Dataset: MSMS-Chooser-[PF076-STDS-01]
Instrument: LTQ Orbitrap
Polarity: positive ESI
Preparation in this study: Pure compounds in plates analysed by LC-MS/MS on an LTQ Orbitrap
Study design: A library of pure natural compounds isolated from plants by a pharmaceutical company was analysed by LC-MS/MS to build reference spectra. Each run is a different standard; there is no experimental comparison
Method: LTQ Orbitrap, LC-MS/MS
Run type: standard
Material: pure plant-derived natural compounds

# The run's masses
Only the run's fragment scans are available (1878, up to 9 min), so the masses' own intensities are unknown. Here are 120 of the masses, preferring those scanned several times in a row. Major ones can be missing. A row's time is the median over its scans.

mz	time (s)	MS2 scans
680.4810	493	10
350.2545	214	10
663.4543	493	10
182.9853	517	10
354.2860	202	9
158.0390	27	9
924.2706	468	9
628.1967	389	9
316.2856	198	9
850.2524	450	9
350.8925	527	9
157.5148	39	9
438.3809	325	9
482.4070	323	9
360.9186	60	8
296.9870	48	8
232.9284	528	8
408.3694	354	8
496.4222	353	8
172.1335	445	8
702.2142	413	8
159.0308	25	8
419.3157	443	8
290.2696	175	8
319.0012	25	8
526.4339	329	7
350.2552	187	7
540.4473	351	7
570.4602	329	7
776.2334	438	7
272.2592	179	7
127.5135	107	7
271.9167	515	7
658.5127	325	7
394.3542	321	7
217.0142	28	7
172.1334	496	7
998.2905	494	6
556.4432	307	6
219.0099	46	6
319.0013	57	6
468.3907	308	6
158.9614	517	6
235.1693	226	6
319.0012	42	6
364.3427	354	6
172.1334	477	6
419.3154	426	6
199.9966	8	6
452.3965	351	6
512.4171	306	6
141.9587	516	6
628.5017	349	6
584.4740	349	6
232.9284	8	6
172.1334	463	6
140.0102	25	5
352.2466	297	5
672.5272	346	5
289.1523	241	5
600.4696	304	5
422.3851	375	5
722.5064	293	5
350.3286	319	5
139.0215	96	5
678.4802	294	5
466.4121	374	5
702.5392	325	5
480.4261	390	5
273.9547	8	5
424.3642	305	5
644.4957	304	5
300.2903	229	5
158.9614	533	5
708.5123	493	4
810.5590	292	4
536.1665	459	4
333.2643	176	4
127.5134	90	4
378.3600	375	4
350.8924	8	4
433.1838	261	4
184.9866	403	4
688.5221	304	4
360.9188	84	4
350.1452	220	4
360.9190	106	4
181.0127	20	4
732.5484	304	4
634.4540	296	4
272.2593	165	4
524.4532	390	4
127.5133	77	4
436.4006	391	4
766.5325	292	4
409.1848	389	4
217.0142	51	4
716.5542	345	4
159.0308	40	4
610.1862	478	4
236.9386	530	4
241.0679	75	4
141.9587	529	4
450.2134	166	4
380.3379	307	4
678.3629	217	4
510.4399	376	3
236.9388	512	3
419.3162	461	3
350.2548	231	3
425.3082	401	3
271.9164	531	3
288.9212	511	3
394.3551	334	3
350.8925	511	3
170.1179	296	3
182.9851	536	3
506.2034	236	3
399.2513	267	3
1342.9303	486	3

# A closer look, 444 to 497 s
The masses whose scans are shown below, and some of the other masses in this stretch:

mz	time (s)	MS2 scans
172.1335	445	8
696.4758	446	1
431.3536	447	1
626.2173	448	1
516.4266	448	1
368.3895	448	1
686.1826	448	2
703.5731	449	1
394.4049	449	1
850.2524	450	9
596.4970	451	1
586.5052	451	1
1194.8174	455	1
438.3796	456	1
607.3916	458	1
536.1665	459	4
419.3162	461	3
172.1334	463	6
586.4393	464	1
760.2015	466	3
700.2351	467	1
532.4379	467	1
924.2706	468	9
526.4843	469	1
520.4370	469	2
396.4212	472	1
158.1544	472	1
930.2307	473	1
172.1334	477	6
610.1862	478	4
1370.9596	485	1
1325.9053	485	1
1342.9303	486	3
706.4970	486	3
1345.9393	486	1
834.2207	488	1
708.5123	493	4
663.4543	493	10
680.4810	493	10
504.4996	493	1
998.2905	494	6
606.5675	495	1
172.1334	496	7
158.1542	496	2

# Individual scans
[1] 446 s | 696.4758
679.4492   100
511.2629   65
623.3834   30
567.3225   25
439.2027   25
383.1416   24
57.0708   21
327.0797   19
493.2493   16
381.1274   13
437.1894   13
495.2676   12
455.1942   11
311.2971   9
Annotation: Tentative composition C42H67NO5P+. (p = 0.62).
Peaks:
- 679.4492 C42H64O5P+
- 623.3834 C38H56O5P+
- 567.3225 C34H48O5P+
- 511.2629 C30H40O5P+
- 495.2676 C30H40O4P+
- 439.2027 C26H32O4P+
- 383.1416 C22H24O4P+
- 311.2971 C20H39O2+
- 57.0708 C4H9+

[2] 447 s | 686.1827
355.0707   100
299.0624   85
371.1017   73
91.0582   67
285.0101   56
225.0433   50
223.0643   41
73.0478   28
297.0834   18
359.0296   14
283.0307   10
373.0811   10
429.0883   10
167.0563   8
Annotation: Likely siloxane background ion. (p = 0.95)

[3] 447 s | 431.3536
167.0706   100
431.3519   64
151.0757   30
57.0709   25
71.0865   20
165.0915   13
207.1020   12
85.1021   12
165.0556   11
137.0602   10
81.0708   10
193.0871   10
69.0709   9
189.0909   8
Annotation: Ion C28H47O3+, likely [M+H]+ of C28H46O3; structure open. (p = 0.74).
Ranked candidates for C28H46O3 [M+H]+:
- CC(=CCC1=C(O)C(C)=C(C)C(=O)C1=O)CCCC(C)CCCC(C)CCCC(C)C: 0.25
- CC1=C(C)C2=C(CCC(C)(CCCC(C)CCCC(C)CCCC(C)C)O2)C(=O)C1=O: 0.19
- 2-hexadecyl-2,7,8-trimethyl-3,4-dihydrochromene-5,6-dione, CCCCCCCCCCCCCCCCC1(C)CCC2=C(O1)C(C)=C(C)C(=O)C2=O: 0.03
- other: 0.53
Peaks:
- 431.3519 precursor
- 207.1020 C12H15O3+
- 193.0871 C11H13O3+
- 189.0909 C12H13O2+
- 167.0706 C9H11O3+
- 165.0915 C10H13O2+
- 165.0556 C9H9O3+
- 151.0757 C9H11O2+
- 137.0602 C8H9O2+
- 85.1021 C6H13+
- 81.0708 C6H9+
- 71.0865 C5H11+
- 69.0709 C5H9+
- 57.0709 C4H9+

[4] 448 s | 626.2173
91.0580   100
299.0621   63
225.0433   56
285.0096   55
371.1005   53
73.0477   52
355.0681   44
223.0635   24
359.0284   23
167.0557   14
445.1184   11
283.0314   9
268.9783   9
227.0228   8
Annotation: Likely siloxane background ion. (p = 0.95)

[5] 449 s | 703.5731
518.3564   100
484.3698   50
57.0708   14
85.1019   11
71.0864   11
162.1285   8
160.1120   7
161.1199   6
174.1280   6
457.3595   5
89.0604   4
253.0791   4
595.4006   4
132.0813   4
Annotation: By mass alone: 162.1285 C11H16N+, 85.1019 C6H13+, 71.0864 C5H11+, 57.0708 C4H9+. No confident formula. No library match.

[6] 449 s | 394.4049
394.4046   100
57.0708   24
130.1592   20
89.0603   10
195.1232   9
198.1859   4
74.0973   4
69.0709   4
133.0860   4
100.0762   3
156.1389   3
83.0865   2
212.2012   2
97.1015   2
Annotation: Tentative composition C26H52NO+. (p = 0.89).
Ranked candidates for C26H51NO [M+H]+:
- N-octyloctadec-9-enamide, CCCCCCCCC=CCCCCCCCC(=O)NCCCCCCCC: 0.16
- N,N-dibutyloctadec-9-enamide, CCCCCCCCC=CCCCCCCCC(=O)N(CCCC)CCCC: 0.06
- N-butyldocos-13-enamide, CCCCCCCCC=CCCCCCCCCCCCC(=O)NCCCC: 0.06
- other: 0.72
Peaks:
- 394.4046 precursor
- 212.2012 C13H26NO+
- 198.1859 C12H24NO+
- 156.1389 C9H18NO+
- 130.1592 C8H20N+
- 100.0762 C5H10NO+
- 97.1015 C7H13+
- 83.0865 C6H11+
- 74.0973 C4H12N+
- 69.0709 C5H9+
- 57.0708 C4H9+

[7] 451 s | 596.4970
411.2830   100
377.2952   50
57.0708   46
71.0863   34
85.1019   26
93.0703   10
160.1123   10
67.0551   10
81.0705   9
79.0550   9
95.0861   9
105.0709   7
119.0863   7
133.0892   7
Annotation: By mass alone: 119.0863 C9H11+, 105.0709 C8H9+, 95.0861 C7H11+, 93.0703 C7H9+, 85.1019 C6H13+, 81.0705 C6H9+, 79.0550 C6H7+, 71.0863 C5H11+, 67.0551 C5H7+, 57.0708 C4H9+. No confident formula. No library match.

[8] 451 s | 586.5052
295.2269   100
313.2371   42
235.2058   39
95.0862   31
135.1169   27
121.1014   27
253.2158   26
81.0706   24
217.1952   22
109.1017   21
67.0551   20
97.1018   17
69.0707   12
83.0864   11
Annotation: Tentative composition C34H68NO6+. (p = 0.53).
Peaks:
- 313.2371 C18H33O4+
- 295.2269 C18H31O3+
- 253.2158 C16H29O2+
- 235.2058 C16H27O+
- 217.1952 C16H25+
- 135.1169 C10H15+
- 121.1014 C9H13+
- 109.1017 C8H13+
- 97.1018 C7H13+
- 95.0862 C7H11+
- 83.0864 C6H11+
- 81.0706 C6H9+
- 69.0707 C5H9+
- 67.0551 C5H7+

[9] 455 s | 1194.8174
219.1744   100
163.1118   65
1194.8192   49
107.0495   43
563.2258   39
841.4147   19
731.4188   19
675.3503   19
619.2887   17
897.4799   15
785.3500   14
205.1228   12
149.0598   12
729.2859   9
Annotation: Likely Antioxidant 1010, CC(C)(C)c1cc(CCC(=O)OCC(COC(=O)CCc2cc(C(C)(C)C)c(O)c(C(C)(C)C)c2)(COC(=O)CCc2cc(C(C)(C)C)c(O)c(C(C)(C)C)c2)COC(=O)CCc2cc(C(C)(C)C)c(O)c(C(C)(C)C)c2)cc(C(C)(C)C)c1O (C73H108O12, [M+NH4]+). (p = 0.84).
Ranked candidates for C73H108O12 [M+NH4]+:
- Antioxidant 1010, CC(C)(C)c1cc(CCC(=O)OCC(COC(=O)CCc2cc(C(C)(C)C)c(O)c(C(C)(C)C)c2)(COC(=O)CCc2cc(C(C)(C)C)c(O)c(C(C)(C)C)c2)COC(=O)CCc2cc(C(C)(C)C)c(O)c(C(C)(C)C)c2)cc(C(C)(C)C)c1O: 0.84
- other: 0.16
Peaks:
- 1194.8192 precursor
- 897.4799 C53H69O12+
- 841.4147 C49H61O12+
- 785.3500 C45H53O12+
- 731.4188 C44H59O9+
- 675.3503 C40H51O9+
- 219.1744 C15H23O+ (piece *Cc1cc(C(C)(C)C)c(O)c(C(C)(C)C)c1)
- 205.1228 C13H17O2+
- 163.1118 C11H15O+
- 149.0598 C9H9O2+
- 107.0495 C7H7O+ hydroxybenzyl

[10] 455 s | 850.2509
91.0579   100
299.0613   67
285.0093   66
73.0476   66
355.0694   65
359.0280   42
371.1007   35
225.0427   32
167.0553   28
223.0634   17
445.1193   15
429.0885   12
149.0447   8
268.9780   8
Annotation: Likely siloxane background ion. (p = 0.95)

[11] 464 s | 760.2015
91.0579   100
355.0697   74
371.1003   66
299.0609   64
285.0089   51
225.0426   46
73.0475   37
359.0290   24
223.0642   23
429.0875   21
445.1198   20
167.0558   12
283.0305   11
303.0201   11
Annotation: Likely siloxane background ion. (p = 0.95)

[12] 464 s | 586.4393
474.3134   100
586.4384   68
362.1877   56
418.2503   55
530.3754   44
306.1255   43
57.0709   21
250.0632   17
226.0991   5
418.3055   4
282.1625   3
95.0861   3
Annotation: Ion C36H61NO3P+, likely [M+H]+ of C36H60NO3P; structure open. (p = 0.81).
Ranked candidates for C36H60NO3P [M+H]+:
- CCCCN(CCCC)P(=O)(Oc1ccc(C(C)(C)C)cc1C(C)(C)C)Oc1ccc(C(C)(C)C)cc1C(C)(C)C (in silico): 0.11
- CC(C)(C)c1cc(C(C)(C)C)c(OP(N)(=O)Oc2c(C(C)(C)C)cc(C(C)(C)C)cc2C(C)(C)C)c(C(C)(C)C)c1 (in silico): 0.03
- other: 0.86
Peaks:
- 586.4384 precursor
- 530.3754 C32H53NO3P+
- 474.3134 C28H45NO3P+
- 418.2503 C24H37NO3P+
- 362.1877 C20H29NO3P+
- 306.1255 C16H21NO3P+
- 250.0632 C12H13NO3P+
- 57.0709 C4H9+

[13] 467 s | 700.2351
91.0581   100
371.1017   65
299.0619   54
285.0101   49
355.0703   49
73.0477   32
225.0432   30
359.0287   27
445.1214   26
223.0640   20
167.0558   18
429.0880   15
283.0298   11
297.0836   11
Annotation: Likely siloxane background ion. (p = 0.95)

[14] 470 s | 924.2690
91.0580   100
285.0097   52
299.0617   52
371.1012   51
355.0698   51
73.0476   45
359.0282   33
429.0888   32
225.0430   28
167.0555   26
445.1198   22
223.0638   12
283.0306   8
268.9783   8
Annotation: Likely siloxane background ion. (p = 0.95)

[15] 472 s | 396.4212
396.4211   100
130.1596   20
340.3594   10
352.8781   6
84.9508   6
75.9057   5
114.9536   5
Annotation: Tentative composition C26H54NO+. (p = 0.82).
Ranked candidates for C26H53NO [M+H]+:
- N,N-dibutyloctadecanamide, CCCCCCCCCCCCCCCCCC(=O)N(CCCC)CCCC: 0.44
- N,N-bis(2-methylpropyl)octadecanamide, CCCCCCCCCCCCCCCCCC(=O)N(CC(C)C)CC(C)C: 0.05
- 16-methyl-N-octylheptadecanamide, CCCCCCCCNC(=O)CCCCCCCCCCCCCCC(C)C: 0.03
- other: 0.48
Peaks:
- 396.4211 precursor
- 340.3594 C22H46NO+
- 130.1596 C8H20N+

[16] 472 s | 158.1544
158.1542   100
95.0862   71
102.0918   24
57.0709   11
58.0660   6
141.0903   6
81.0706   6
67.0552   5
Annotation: Ion C9H20NO+, likely [M+H]+ of C9H19NO; structure open. (p = 0.86).
Peaks:
- 158.1542 precursor
- 102.0918 C5H12NO+
- 95.0862 C7H11+
- 81.0706 C6H9+
- 67.0552 C5H7+
- 58.0660 C3H8N+
- 57.0709 C4H9+

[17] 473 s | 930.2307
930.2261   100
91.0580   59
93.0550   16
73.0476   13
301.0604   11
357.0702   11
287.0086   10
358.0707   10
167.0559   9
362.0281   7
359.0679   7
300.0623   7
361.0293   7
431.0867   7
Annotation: By mass alone: 93.0550 C3H9O3+. No confident formula. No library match.

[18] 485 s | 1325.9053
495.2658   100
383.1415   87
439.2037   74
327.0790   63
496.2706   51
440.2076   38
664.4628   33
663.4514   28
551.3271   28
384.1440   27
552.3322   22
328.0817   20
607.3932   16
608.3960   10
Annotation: Likely Tris(2,4-di-tert-butylphenyl)phosphate, CC(C)(C)c1ccc(OP(=O)(Oc2ccc(C(C)(C)C)cc2C(C)(C)C)Oc2ccc(C(C)(C)C)cc2C(C)(C)C)c(C(C)(C)C)c1 (C42H63O4P, [2M+H]+). Another ion of the same compound would help confirm this. (p = 0.74)

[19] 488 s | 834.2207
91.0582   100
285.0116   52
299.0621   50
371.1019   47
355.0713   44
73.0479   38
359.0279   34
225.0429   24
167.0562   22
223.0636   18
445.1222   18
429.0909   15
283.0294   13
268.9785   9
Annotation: Likely siloxane background ion. (p = 0.95)

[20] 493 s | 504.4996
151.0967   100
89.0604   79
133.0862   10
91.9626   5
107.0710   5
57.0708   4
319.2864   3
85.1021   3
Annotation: Ion C30H66NO4+, likely [M+NH4]+ of C30H62O4; structure open. (p = 0.83). Class: Organooxygen compounds.
Ranked candidates for C30H62O4 [M+NH4]+:
- 2-[2-(2-tetracosoxyethoxy)ethoxy]ethanol, CCCCCCCCCCCCCCCCCCCCCCCCOCCOCCOCCO: 0.45
- 1-[2-[2-(2-dodecoxyethoxy)ethoxy]ethoxy]dodecane, CCCCCCCCCCCCOCCOCCOCCOCCCCCCCCCCCC: 0.17
- other: 0.38
Peaks:
- 151.0967 C6H15O4+
- 107.0710 C4H11O3+

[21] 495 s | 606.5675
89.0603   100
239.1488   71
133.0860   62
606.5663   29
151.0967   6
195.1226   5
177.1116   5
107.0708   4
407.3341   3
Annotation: Tentative composition C35H76NO6+. (p = 0.67).
Ranked candidates for C35H72O6 [M+NH4]+:
- CCCCCCCCCCCCCCCCCCCCCCCCCOCCOCCOCCOCCOCCO (in silico): 0.17
- other: 0.83
Peaks:
- 606.5663 precursor
- 239.1488 C10H23O6+
- 195.1226 C8H19O5+
- 151.0967 C6H15O4+
- 107.0708 C4H11O3+

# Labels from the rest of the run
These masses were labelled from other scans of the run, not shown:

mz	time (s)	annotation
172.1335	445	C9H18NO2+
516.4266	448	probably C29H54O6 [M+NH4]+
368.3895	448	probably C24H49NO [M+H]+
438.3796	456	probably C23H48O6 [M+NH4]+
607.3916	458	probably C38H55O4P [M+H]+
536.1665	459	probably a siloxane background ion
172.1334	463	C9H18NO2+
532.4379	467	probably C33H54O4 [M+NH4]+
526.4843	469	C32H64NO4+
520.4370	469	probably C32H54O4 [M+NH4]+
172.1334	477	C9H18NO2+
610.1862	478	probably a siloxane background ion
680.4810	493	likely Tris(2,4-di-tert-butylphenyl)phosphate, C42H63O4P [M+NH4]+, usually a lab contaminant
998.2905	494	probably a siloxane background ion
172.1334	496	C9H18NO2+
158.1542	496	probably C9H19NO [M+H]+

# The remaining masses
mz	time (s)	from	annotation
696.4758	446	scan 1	tentatively C42H67NO5P+
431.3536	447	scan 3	probably C28H46O3 [M+H]+
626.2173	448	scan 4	probably a siloxane background ion
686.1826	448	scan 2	probably a siloxane background ion
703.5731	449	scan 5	no label
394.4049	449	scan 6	tentatively C26H52NO+
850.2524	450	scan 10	probably a siloxane background ion
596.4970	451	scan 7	no label
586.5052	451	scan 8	tentatively C34H68NO6+
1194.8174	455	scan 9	likely Antioxidant 1010, C73H108O12 [M+NH4]+, usually a lab contaminant
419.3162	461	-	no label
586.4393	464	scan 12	probably C36H60NO3P [M+H]+
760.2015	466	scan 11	probably a siloxane background ion
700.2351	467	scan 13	probably a siloxane background ion
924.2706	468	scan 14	probably a siloxane background ion
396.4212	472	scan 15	tentatively C26H54NO+
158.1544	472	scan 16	probably C9H19NO [M+H]+
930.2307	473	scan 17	no label
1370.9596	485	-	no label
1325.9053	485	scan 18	likely Tris(2,4-di-tert-butylphenyl)phosphate, C42H63O4P [2M+H]+, usually a lab contaminant
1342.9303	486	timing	probably [2M+NH4]+ of the molecule that gives 1325.9053 (likely Tris(2,4-di-tert-butylphenyl)phosphate), usually a lab contaminant
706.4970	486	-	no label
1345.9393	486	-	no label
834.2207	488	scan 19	probably a siloxane background ion
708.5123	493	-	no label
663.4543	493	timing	probably [M+H]+ of the molecule that gives 680.4810 (likely Tris(2,4-di-tert-butylphenyl)phosphate), usually a lab contaminant
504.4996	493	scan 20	probably C30H62O4 [M+NH4]+
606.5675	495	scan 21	tentatively C35H76NO6+

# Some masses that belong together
- At 485 s, 2 masses probably come from one molecule, likely Tris(2,4-di-tert-butylphenyl)phosphate (C42H63O4P), usually a lab contaminant: 1325.9053 [2M+H]+ and 1342.9303 [2M+NH4]+.
- At 493 s, 2 masses probably come from one molecule, likely Tris(2,4-di-tert-butylphenyl)phosphate (C42H63O4P), usually a lab contaminant: 680.4810 [M+NH4]+ and 663.4543 [M+H]+.